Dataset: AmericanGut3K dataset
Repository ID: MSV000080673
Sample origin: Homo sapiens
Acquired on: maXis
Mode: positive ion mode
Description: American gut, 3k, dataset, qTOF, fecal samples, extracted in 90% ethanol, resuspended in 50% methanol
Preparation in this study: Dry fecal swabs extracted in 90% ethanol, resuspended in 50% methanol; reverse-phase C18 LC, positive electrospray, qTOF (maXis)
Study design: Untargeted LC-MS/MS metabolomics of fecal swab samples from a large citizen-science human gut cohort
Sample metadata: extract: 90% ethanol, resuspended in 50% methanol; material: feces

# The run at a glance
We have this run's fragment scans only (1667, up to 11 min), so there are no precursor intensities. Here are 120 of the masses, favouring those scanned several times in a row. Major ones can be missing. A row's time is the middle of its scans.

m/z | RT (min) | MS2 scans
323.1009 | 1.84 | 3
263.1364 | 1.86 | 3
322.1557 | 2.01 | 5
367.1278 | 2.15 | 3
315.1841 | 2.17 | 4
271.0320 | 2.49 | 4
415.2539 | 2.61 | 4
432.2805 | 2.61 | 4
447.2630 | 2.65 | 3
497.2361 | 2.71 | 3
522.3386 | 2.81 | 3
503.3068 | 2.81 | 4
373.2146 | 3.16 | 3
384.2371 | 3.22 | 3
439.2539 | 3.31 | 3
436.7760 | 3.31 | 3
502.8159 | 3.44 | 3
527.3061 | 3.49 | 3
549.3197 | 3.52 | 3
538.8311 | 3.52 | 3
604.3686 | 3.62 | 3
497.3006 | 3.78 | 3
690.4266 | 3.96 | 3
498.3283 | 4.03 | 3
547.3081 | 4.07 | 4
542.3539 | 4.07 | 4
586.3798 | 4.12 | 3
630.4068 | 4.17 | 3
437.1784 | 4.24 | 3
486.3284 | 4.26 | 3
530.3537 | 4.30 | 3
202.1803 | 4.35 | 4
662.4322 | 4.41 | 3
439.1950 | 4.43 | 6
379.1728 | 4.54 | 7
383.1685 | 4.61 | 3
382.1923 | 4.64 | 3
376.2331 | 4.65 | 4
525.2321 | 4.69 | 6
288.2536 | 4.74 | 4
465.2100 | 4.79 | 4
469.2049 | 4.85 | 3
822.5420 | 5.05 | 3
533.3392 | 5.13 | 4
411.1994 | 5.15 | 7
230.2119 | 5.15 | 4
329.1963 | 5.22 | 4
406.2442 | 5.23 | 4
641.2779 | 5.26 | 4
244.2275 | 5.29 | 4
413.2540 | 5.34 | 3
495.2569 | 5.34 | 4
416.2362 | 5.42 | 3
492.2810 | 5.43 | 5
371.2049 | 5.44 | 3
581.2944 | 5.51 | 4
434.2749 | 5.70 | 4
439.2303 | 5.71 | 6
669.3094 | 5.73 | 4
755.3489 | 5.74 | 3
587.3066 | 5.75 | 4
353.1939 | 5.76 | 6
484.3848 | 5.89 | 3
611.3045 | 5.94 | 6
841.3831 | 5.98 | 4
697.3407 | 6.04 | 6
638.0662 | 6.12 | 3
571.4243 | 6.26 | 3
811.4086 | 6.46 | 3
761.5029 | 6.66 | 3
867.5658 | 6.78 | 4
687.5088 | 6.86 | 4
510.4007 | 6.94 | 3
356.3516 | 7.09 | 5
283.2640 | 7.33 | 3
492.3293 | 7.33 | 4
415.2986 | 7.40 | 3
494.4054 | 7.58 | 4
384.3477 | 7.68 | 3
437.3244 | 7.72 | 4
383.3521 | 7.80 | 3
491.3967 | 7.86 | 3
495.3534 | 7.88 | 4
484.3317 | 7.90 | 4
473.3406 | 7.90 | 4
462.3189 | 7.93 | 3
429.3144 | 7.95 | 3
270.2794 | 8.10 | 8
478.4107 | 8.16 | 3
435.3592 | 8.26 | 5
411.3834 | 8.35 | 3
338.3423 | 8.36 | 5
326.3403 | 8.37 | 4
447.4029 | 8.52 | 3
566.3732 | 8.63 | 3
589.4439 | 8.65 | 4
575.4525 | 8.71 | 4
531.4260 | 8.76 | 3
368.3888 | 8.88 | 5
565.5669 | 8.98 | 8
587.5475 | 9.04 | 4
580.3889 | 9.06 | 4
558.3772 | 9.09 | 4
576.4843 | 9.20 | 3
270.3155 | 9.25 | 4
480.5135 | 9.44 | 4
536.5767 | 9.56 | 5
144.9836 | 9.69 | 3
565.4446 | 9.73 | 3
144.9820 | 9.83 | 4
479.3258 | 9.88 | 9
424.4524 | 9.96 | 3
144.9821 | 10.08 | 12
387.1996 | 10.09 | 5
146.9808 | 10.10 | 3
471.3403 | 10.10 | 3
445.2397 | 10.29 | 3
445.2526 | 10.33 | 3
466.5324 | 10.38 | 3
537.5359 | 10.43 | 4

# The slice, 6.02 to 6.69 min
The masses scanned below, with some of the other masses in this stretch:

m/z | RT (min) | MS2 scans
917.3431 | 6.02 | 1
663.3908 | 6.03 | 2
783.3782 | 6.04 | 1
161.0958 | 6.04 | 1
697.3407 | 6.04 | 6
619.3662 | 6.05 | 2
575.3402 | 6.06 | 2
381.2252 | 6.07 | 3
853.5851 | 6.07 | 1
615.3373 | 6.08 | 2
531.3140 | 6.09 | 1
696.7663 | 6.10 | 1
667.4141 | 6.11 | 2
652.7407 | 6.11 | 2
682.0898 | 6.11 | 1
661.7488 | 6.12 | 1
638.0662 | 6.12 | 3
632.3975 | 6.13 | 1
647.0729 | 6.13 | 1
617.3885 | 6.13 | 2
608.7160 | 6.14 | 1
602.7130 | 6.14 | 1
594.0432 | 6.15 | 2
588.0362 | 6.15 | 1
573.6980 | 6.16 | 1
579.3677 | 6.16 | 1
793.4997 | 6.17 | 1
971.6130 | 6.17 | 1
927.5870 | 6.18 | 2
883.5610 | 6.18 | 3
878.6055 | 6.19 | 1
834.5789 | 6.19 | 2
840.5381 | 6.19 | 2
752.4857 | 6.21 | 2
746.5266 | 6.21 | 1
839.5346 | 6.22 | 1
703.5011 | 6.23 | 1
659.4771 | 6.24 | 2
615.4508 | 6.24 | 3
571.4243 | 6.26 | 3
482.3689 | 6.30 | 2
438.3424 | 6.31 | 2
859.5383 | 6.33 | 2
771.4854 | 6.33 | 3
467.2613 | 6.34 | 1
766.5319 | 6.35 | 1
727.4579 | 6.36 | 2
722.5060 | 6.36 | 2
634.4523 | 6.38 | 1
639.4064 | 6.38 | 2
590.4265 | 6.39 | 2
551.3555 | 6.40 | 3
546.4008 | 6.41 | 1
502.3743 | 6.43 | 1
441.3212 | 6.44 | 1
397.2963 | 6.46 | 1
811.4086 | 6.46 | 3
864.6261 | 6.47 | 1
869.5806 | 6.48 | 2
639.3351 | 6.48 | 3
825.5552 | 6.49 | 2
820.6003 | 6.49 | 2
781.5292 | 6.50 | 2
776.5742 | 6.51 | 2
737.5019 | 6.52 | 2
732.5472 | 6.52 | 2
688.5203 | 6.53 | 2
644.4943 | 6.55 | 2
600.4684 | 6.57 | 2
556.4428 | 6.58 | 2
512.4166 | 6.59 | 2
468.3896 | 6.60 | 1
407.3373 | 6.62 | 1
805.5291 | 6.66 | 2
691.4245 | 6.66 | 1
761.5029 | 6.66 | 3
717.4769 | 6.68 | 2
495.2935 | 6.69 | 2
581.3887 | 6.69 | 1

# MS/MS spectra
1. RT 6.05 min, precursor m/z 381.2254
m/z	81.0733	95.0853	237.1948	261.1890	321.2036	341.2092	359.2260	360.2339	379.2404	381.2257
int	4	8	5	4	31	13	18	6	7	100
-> Best ion formula, uncertain: C19H34NaO6+. This scan alone may not settle the call.

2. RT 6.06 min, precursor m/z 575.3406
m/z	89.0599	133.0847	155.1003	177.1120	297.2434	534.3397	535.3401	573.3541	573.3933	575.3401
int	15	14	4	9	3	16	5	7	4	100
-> Best ion formula, uncertain: C29H51O11+. This scan alone may not settle the call.

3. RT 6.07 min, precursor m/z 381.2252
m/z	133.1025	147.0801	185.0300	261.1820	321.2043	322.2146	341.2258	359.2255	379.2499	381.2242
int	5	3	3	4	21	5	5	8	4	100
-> Best ion formula, uncertain: C19H34NaO6+. This scan alone may not settle the call.

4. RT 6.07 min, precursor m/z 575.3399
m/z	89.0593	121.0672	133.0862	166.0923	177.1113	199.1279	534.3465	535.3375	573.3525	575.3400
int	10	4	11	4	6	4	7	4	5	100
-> Best ion formula, uncertain: C29H51O11+. This scan alone may not settle the call.

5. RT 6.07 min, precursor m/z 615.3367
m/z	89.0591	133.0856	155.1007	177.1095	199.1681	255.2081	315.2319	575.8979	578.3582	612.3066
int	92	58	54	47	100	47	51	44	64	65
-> Best ion formula, uncertain: C31H51O12+. This scan alone may not settle the call.

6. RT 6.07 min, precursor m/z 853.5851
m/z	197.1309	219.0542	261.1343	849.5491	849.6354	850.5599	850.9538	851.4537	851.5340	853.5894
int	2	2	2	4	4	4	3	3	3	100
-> Best ion formula, uncertain: C42H86NaO15+. This ion alone may not settle the call.

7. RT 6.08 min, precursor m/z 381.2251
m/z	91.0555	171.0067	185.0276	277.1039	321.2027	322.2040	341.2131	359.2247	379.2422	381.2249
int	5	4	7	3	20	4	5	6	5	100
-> Best ion formula, uncertain: C19H34NaO6+. This scan alone may not settle the call.

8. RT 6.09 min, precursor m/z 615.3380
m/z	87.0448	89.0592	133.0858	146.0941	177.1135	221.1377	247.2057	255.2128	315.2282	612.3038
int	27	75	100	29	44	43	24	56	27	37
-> Best ion formula, uncertain: C31H51O12+.

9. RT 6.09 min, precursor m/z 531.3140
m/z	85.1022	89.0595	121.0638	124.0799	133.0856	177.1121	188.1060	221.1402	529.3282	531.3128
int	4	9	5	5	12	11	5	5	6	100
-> Small ions: 89.0595 C4H9O2+. Commonly read as 89.0595 (polyethylene glycol unit), though other structures fit. Formula: undetermined. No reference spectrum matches.

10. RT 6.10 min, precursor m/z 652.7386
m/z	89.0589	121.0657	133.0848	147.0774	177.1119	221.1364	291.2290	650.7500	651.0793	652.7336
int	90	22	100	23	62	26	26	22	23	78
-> Small ions: 89.0589 C4H9O2+. Commonly read as 89.0589 (polyethylene glycol unit), though other structures fit. Formula: undetermined. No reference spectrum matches.

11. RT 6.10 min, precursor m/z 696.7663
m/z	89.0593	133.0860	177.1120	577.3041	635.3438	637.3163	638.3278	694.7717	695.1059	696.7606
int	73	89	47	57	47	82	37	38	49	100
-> Small ions: 89.0593 C4H9O2+. Commonly read as 89.0593 (polyethylene glycol unit), though other structures fit. Formula: undetermined. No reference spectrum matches.

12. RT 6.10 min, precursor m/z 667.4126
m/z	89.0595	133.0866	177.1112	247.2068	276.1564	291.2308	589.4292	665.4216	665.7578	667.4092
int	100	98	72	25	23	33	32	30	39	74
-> Small ions: 89.0595 C4H9O2+. Commonly read as 89.0595 (polyethylene glycol unit), though other structures fit. Formula: undetermined. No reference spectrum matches.

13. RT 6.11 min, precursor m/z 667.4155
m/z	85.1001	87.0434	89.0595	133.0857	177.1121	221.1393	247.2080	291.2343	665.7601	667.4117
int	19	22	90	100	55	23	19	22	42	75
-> Small ions: 89.0595 C4H9O2+, 87.0434 C4H7O2+, 85.1001 C6H13+. Commonly read as 89.0595 (polyethylene glycol unit), though other structures fit. Formula: undetermined. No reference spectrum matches.

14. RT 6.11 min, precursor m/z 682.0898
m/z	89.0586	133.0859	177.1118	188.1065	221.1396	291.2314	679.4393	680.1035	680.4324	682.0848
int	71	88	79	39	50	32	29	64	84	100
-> Small ions: 89.0586 C4H9O2+. Commonly read as 89.0586 (polyethylene glycol unit), though other structures fit. Formula: undetermined. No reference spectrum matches.

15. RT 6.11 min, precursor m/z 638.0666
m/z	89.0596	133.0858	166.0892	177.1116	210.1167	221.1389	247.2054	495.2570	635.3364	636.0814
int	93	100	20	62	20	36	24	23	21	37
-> Small ions: 89.0596 C4H9O2+. Commonly read as 89.0596 (polyethylene glycol unit), though other structures fit. Formula: undetermined. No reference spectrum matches.

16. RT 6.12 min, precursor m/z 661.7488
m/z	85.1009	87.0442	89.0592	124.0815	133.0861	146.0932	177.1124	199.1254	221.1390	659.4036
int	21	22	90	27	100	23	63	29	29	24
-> Small ions: 89.0592 C4H9O2+, 87.0442 C4H7O2+, 85.1009 C6H13+. Commonly read as 89.0592 (polyethylene glycol unit), though other structures fit. Formula: undetermined. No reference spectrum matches.

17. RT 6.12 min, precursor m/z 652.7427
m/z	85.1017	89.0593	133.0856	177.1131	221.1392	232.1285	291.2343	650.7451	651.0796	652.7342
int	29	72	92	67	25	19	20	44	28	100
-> Small ions: 89.0593 C4H9O2+, 85.1017 C6H13+. Commonly read as 89.0593 (polyethylene glycol unit), though other structures fit. Formula: undetermined. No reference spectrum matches.

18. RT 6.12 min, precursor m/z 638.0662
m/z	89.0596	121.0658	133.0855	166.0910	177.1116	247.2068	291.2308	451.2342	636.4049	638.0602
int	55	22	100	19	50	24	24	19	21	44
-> Small ions: 89.0596 C4H9O2+. Commonly read as 89.0596 (polyethylene glycol unit), though other structures fit. Formula: undetermined. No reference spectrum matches.

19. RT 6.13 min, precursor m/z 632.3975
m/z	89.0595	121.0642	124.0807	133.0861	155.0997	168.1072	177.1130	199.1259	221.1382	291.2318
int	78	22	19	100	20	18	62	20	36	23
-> Small ions: 89.0595 C4H9O2+. Commonly read as 89.0595 (polyethylene glycol unit), though other structures fit. Formula: undetermined. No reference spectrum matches.

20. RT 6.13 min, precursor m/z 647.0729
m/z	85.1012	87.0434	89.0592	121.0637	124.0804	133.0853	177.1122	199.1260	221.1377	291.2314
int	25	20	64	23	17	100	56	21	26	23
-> Small ions: 89.0592 C4H9O2+, 87.0434 C4H7O2+, 85.1012 C6H13+. Commonly read as 89.0592 (polyethylene glycol unit), though other structures fit. Formula: undetermined. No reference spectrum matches.

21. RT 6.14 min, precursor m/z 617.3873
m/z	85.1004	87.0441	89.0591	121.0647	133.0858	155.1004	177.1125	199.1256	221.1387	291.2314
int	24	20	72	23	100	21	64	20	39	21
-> Small ions: 89.0591 C4H9O2+, 87.0441 C4H7O2+, 85.1004 C6H13+. Commonly read as 89.0591 (polyethylene glycol unit), though other structures fit. Formula: undetermined. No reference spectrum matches.

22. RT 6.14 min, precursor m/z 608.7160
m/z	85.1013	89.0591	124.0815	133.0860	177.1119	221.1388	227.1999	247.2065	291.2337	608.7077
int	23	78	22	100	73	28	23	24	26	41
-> Small ions: 89.0591 C4H9O2+, 85.1013 C6H13+. Commonly read as 89.0591 (polyethylene glycol unit), though other structures fit. Formula: undetermined. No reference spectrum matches.

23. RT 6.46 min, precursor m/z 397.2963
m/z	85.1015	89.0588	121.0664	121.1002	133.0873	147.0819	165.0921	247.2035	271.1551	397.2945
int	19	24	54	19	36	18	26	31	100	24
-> C23H41O5+; most likely C23H40O5 as [M+H]+. No structure assigned. This scan alone may not settle the call.
Peak assignments:
  397.2945 = C23H41O5+ precursor
  271.1551 = C14H23O5+
  247.2035 = C17H27O+
  121.1002 = C9H13+
  85.1015 = C6H13+
Candidates for C23H40O5 [M+H]+, with the chance of each:
  CCCCCCC(C)(C)c1ccc(OCCOCCOCCOCCO)cc1: 31%
  CCCC(C)(CC(C)C)c1ccc(OCCOCCOCCOCCO)cc1: 4%
  CCC(C)CCC(CC)c1ccc(OCCOCCOCCOCCO)cc1: 3%
  other: 62%

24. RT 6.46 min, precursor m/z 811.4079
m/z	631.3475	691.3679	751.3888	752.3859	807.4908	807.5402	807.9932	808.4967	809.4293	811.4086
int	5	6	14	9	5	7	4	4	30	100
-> Best ion formula, uncertain: C39H64NaO16+. This scan alone may not settle the call.

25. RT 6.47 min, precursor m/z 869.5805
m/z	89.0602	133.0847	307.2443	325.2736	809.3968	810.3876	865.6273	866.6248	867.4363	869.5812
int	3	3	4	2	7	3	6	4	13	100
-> Best ion formula, uncertain: C42H86NaO16+. This ion alone may not settle the call.

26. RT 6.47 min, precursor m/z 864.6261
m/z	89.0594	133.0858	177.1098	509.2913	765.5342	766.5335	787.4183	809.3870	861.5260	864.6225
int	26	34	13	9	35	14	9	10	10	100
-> Best ion formula, uncertain: C42H90NO16+. This scan alone may not settle the call.
Peak assignments:
  864.6225 = C42H90NO16+ precursor
  766.5335 = C39H76NO13+
  765.5342 = C40H77O13+
  89.0594 = C4H9O2+

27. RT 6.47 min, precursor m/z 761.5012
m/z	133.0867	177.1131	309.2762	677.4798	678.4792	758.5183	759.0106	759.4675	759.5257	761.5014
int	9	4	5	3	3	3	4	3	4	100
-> Best ion formula, uncertain: C40H73O13+. This scan alone may not settle the call.

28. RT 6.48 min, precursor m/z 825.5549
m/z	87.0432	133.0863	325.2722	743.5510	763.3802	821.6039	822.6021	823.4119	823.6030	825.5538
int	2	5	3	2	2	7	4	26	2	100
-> Best ion formula, uncertain: C40H82NaO15+. This ion alone may not settle the call.

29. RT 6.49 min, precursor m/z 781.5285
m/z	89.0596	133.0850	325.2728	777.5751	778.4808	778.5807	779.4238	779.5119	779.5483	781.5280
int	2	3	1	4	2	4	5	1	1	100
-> Best ion formula, uncertain: C38H78NaO14+. This ion alone may not settle the call.

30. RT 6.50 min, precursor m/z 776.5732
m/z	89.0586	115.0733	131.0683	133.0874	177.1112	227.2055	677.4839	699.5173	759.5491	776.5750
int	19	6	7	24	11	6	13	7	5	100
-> Best ion formula, uncertain: C38H82NO14+.

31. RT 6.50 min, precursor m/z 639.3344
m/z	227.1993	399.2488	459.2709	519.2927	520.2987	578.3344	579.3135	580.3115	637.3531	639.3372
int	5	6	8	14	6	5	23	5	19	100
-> Best ion formula, uncertain: C31H52NaO12+. This scan alone may not settle the call.
Peak assignments:
  639.3372 = C31H52NaO12+ precursor
  579.3135 = C29H48NaO10+ (loss of C2H4O2)
  459.2709 = C25H40NaO6+
  399.2488 = C23H36NaO4+
  227.1993 = C14H27O2+

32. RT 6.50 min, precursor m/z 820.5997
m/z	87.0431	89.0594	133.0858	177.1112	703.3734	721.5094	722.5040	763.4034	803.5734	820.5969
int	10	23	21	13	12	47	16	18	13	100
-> Best ion formula, uncertain: C40H86NO15+.
Peak assignments:
  820.5969 = C40H86NO15+ precursor
  803.5734 = C40H83O15+ (loss of NH3)
  722.5040 = C37H72NO12+
  721.5094 = C38H73O12+
  89.0594 = C4H9O2+
  87.0431 = C4H7O2+

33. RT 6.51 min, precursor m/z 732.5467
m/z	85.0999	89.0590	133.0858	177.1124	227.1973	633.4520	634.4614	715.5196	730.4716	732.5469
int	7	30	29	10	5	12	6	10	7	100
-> C36H78NO13+; most likely C36H74O13 as [M+NH4]+. No structure assigned. Class: Organooxygen compounds.
Peak assignments:
  732.5469 = C36H78NO13+ precursor
  715.5196 = C36H75O13+ (loss of NH3)
  633.4520 = C34H65O10+
  89.0590 = C4H9O2+
Candidates for C36H74O13 [M+NH4]+, with the chance of each:
  CCCCCCCCCCCCOCCOCCOCCOCCOCCOCCOCCOCCOCCOCCOCCOCCO: 38%
  other: 62%

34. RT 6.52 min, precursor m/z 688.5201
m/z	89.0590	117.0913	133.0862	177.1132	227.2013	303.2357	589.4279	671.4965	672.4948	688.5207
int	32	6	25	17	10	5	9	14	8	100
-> C34H74NO12+; most likely C34H70O12 as [M+NH4]+. No structure assigned. Class: Organooxygen compounds.
Peak assignments:
  688.5207 = C34H74NO12+ precursor
  671.4965 = C34H71O12+ (loss of NH3)
  589.4279 = C32H61O9+
  227.2013 = C14H27O2+
  117.0913 = C6H13O2+
  89.0590 = C4H9O2+
Candidates for C34H70O12 [M+NH4]+, with the chance of each:
  CCCCCCCCCCCCOCCOCCOCCOCCOCCOCCOCCOCCOCCOCCOCCO: 48%
  other: 52%

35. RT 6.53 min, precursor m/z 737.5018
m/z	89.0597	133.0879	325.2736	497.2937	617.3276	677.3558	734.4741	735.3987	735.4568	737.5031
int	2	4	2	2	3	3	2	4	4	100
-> Comes out with scan 33, and together they fit one molecule, C36H74O13, as [M+NH4]+ there and [M+Na]+ here. The ion is then C36H74NaO13+.

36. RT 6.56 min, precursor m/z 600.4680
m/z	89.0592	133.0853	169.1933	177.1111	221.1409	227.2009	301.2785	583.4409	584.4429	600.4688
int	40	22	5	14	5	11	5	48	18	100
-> [M+NH4]+ of C30H62O10; probably Polidocanol, CCCCCCCCCCCCOCCOCCOCCOCCOCCOCCOCCOCCOCCO or a near isomer. Class: Organooxygen compounds.
Peak assignments:
  600.4688 = C30H66NO10+ precursor
  583.4409 = C30H63O10+ (loss of NH3)
  227.2009 = C14H27O2+
  221.1409 = C13H19NO2+•
  89.0592 = C4H9O2+

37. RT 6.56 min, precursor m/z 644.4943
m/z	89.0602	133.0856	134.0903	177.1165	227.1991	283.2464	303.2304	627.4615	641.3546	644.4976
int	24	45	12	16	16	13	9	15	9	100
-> [M+NH4]+ of C32H66O11; probably CCCCCCCCCCCCOCCOCCOCCOCCOCCOCCOCCOCCOCCOCCO or a near isomer. Class: Organooxygen compounds.
Peak assignments:
  644.4976 = C32H70NO11+ precursor
  303.2304 = C20H31O2+
  227.1991 = C14H27O2+
  89.0602 = C4H9O2+

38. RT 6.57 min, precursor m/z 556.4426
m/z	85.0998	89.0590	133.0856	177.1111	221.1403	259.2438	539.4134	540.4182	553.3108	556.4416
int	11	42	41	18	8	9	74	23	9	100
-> Tentatively Octaethylene glycol monododecyl ether, CCCCCCCCCCCCOCCOCCOCCOCCOCCOCCOCCOCCO or a related isomer (C28H58O9, [M+NH4]+).
Peak assignments:
  556.4416 = C28H62NO9+ precursor
  539.4134 = C28H59O9+ (loss of NH3)
  221.1403 = C13H19NO2+•
  89.0590 = C4H9O2+

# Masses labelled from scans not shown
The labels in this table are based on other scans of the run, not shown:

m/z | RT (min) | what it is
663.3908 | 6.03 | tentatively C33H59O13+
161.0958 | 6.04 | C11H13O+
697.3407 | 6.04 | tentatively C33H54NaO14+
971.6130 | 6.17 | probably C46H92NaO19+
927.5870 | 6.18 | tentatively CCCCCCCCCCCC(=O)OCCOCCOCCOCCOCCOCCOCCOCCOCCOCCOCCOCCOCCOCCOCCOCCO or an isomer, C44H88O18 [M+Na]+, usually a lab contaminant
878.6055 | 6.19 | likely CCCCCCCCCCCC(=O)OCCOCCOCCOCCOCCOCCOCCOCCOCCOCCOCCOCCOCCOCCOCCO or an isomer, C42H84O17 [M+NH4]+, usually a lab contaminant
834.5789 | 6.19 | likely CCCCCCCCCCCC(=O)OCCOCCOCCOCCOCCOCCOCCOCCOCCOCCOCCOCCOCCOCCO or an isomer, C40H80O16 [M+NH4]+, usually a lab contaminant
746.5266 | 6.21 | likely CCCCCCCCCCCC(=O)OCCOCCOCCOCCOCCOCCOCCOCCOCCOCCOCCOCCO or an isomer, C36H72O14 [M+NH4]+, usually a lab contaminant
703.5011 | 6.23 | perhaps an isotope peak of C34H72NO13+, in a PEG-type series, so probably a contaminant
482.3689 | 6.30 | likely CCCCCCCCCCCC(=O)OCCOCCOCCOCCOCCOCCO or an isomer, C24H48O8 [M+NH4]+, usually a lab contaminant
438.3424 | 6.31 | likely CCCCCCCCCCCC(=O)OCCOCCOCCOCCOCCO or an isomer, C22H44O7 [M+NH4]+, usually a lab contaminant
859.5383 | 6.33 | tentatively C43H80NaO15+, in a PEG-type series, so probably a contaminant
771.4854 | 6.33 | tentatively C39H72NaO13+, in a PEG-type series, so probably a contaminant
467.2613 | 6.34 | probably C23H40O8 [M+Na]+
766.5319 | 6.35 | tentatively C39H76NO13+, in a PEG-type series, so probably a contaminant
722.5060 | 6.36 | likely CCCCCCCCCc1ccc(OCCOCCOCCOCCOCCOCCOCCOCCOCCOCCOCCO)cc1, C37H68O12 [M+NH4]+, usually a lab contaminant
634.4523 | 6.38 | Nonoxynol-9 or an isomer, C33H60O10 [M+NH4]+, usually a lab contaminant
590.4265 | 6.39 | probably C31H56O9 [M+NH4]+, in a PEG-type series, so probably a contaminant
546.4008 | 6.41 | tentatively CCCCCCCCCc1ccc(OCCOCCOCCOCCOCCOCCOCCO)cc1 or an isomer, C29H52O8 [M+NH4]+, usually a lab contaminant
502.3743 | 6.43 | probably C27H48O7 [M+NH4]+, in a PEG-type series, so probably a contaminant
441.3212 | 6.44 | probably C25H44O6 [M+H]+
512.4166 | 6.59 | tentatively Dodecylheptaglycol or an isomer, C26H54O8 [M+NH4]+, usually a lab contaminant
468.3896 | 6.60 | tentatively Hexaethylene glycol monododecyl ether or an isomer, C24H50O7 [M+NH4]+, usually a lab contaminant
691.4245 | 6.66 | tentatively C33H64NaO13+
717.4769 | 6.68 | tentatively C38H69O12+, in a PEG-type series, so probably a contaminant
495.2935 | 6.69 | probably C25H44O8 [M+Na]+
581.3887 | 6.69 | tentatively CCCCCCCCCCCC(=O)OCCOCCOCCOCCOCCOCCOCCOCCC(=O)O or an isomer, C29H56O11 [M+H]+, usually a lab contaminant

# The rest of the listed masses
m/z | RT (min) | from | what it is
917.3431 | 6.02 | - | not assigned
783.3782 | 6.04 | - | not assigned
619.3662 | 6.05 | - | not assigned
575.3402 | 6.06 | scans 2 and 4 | tentatively C29H51O11+
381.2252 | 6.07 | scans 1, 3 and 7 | tentatively C19H34NaO6+
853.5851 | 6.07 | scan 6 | tentatively C42H86NaO15+
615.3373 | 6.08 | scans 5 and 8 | tentatively C31H51O12+
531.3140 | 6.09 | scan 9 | not assigned
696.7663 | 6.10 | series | likely an ethoxylated polymer, in a series with steps of C2H4O
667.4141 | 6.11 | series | likely an ethoxylated polymer, in a series with steps of C2H4O
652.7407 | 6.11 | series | likely an ethoxylated polymer, in a series with steps of C2H4O
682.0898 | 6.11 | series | likely an ethoxylated polymer, in a series with steps of C2H4O
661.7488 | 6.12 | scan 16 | not assigned
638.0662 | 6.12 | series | likely an ethoxylated polymer, in a series with steps of C2H4O
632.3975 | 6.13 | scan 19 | not assigned
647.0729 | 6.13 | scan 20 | not assigned
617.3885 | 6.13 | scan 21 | not assigned
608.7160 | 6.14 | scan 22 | not assigned
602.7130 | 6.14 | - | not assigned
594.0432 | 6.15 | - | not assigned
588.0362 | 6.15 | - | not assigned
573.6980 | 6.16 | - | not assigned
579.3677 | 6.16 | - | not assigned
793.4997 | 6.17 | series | likely an ethoxylated polymer, in a series with steps of C2H4O
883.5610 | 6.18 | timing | probably [M+Na]+ of the molecule that gives 878.6055 (C42H84O17), usually a lab contaminant
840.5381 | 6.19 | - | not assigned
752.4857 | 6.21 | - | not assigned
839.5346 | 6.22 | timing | probably [M+Na]+ of the molecule that gives 834.5789 (C40H80O16), usually a lab contaminant
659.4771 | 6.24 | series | likely an ethoxylated polymer, in a series with steps of C2H4O
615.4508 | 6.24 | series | likely an ethoxylated polymer, in a series with steps of C2H4O
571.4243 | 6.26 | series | likely an ethoxylated polymer, in a series with steps of C2H4O
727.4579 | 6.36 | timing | probably [M+Na]+ of the molecule that gives 722.5060 (C37H68O12), usually a lab contaminant
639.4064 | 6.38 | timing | probably [M+Na]+ of the molecule that gives 634.4523 (Nonoxynol-9 or an isomer), usually a lab contaminant
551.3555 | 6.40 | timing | probably [M+Na]+ of the molecule that gives 546.4008 (tentatively CCCCCCCCCc1ccc(OCCOCCOCCOCCOCCOCCOCCO)cc1 or an isomer), usually a lab contaminant
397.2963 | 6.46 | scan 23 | probably C23H40O5 [M+H]+
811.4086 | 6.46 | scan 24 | tentatively C39H64NaO16+
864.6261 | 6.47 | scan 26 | tentatively C42H90NO16+, in a PEG-type series, so probably a contaminant
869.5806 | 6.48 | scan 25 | tentatively C42H86NaO16+
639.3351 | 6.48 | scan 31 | tentatively C31H52NaO12+
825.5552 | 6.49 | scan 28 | tentatively C40H82NaO15+
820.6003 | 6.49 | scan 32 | tentatively C40H86NO15+, in a PEG-type series, so probably a contaminant
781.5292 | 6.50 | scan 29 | tentatively C38H78NaO14+
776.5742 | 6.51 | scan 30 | tentatively C38H82NO14+, in a PEG-type series, so probably a contaminant
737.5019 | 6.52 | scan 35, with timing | probably [M+Na]+ of the molecule that gives 732.5472 (C36H74O13), in a PEG-type series, so probably a contaminant
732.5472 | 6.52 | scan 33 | probably C36H74O13 [M+NH4]+, in a PEG-type series, so probably a contaminant
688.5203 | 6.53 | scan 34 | probably C34H70O12 [M+NH4]+, in a PEG-type series, so probably a contaminant
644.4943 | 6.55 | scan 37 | likely CCCCCCCCCCCCOCCOCCOCCOCCOCCOCCOCCOCCOCCOCCO or an isomer, C32H66O11 [M+NH4]+, usually a lab contaminant
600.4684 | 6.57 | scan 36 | likely Polidocanol or an isomer, C30H62O10 [M+NH4]+, usually a lab contaminant
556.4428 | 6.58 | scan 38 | tentatively Octaethylene glycol monododecyl ether or an isomer, C28H58O9 [M+NH4]+, usually a lab contaminant
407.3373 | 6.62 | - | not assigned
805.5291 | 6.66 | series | likely an ethoxylated polymer, in a series with steps of C2H4O
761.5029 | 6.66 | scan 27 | tentatively C40H73O13+, in a PEG-type series, so probably a contaminant

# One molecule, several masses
- At 6.19 min, 2 masses probably come from one molecule, likely CCCCCCCCCCCC(=O)OCCOCCOCCOCCOCCOCCOCCOCCOCCOCCOCCOCCOCCOCCOCCO or an isomer (C42H84O17), usually a lab contaminant: 878.6055 [M+NH4]+ and 883.5610 [M+Na]+.
- At 6.19 min, 2 masses probably come from one molecule, likely CCCCCCCCCCCC(=O)OCCOCCOCCOCCOCCOCCOCCOCCOCCOCCOCCOCCOCCOCCO or an isomer (C40H80O16), usually a lab contaminant: 834.5789 [M+NH4]+ and 839.5346 [M+Na]+.
- At 6.36 min, 2 masses probably come from one molecule, likely CCCCCCCCCc1ccc(OCCOCCOCCOCCOCCOCCOCCOCCOCCOCCOCCO)cc1 (C37H68O12), usually a lab contaminant: 722.5060 [M+NH4]+ and 727.4579 [M+Na]+.
- At 6.38 min, 2 masses probably come from one molecule, Nonoxynol-9 or an isomer (C33H60O10), usually a lab contaminant: 634.4523 [M+NH4]+ and 639.4064 [M+Na]+.
- At 6.41 min, 2 masses probably come from one molecule, tentatively CCCCCCCCCc1ccc(OCCOCCOCCOCCOCCOCCOCCO)cc1 or an isomer (C29H52O8), usually a lab contaminant: 546.4008 [M+NH4]+ and 551.3555 [M+Na]+.
- At 6.52 min, 2 masses probably come from one molecule, C36H74O13, in a PEG-type series, so probably a contaminant: 732.5472 [M+NH4]+ and 737.5019 [M+Na]+.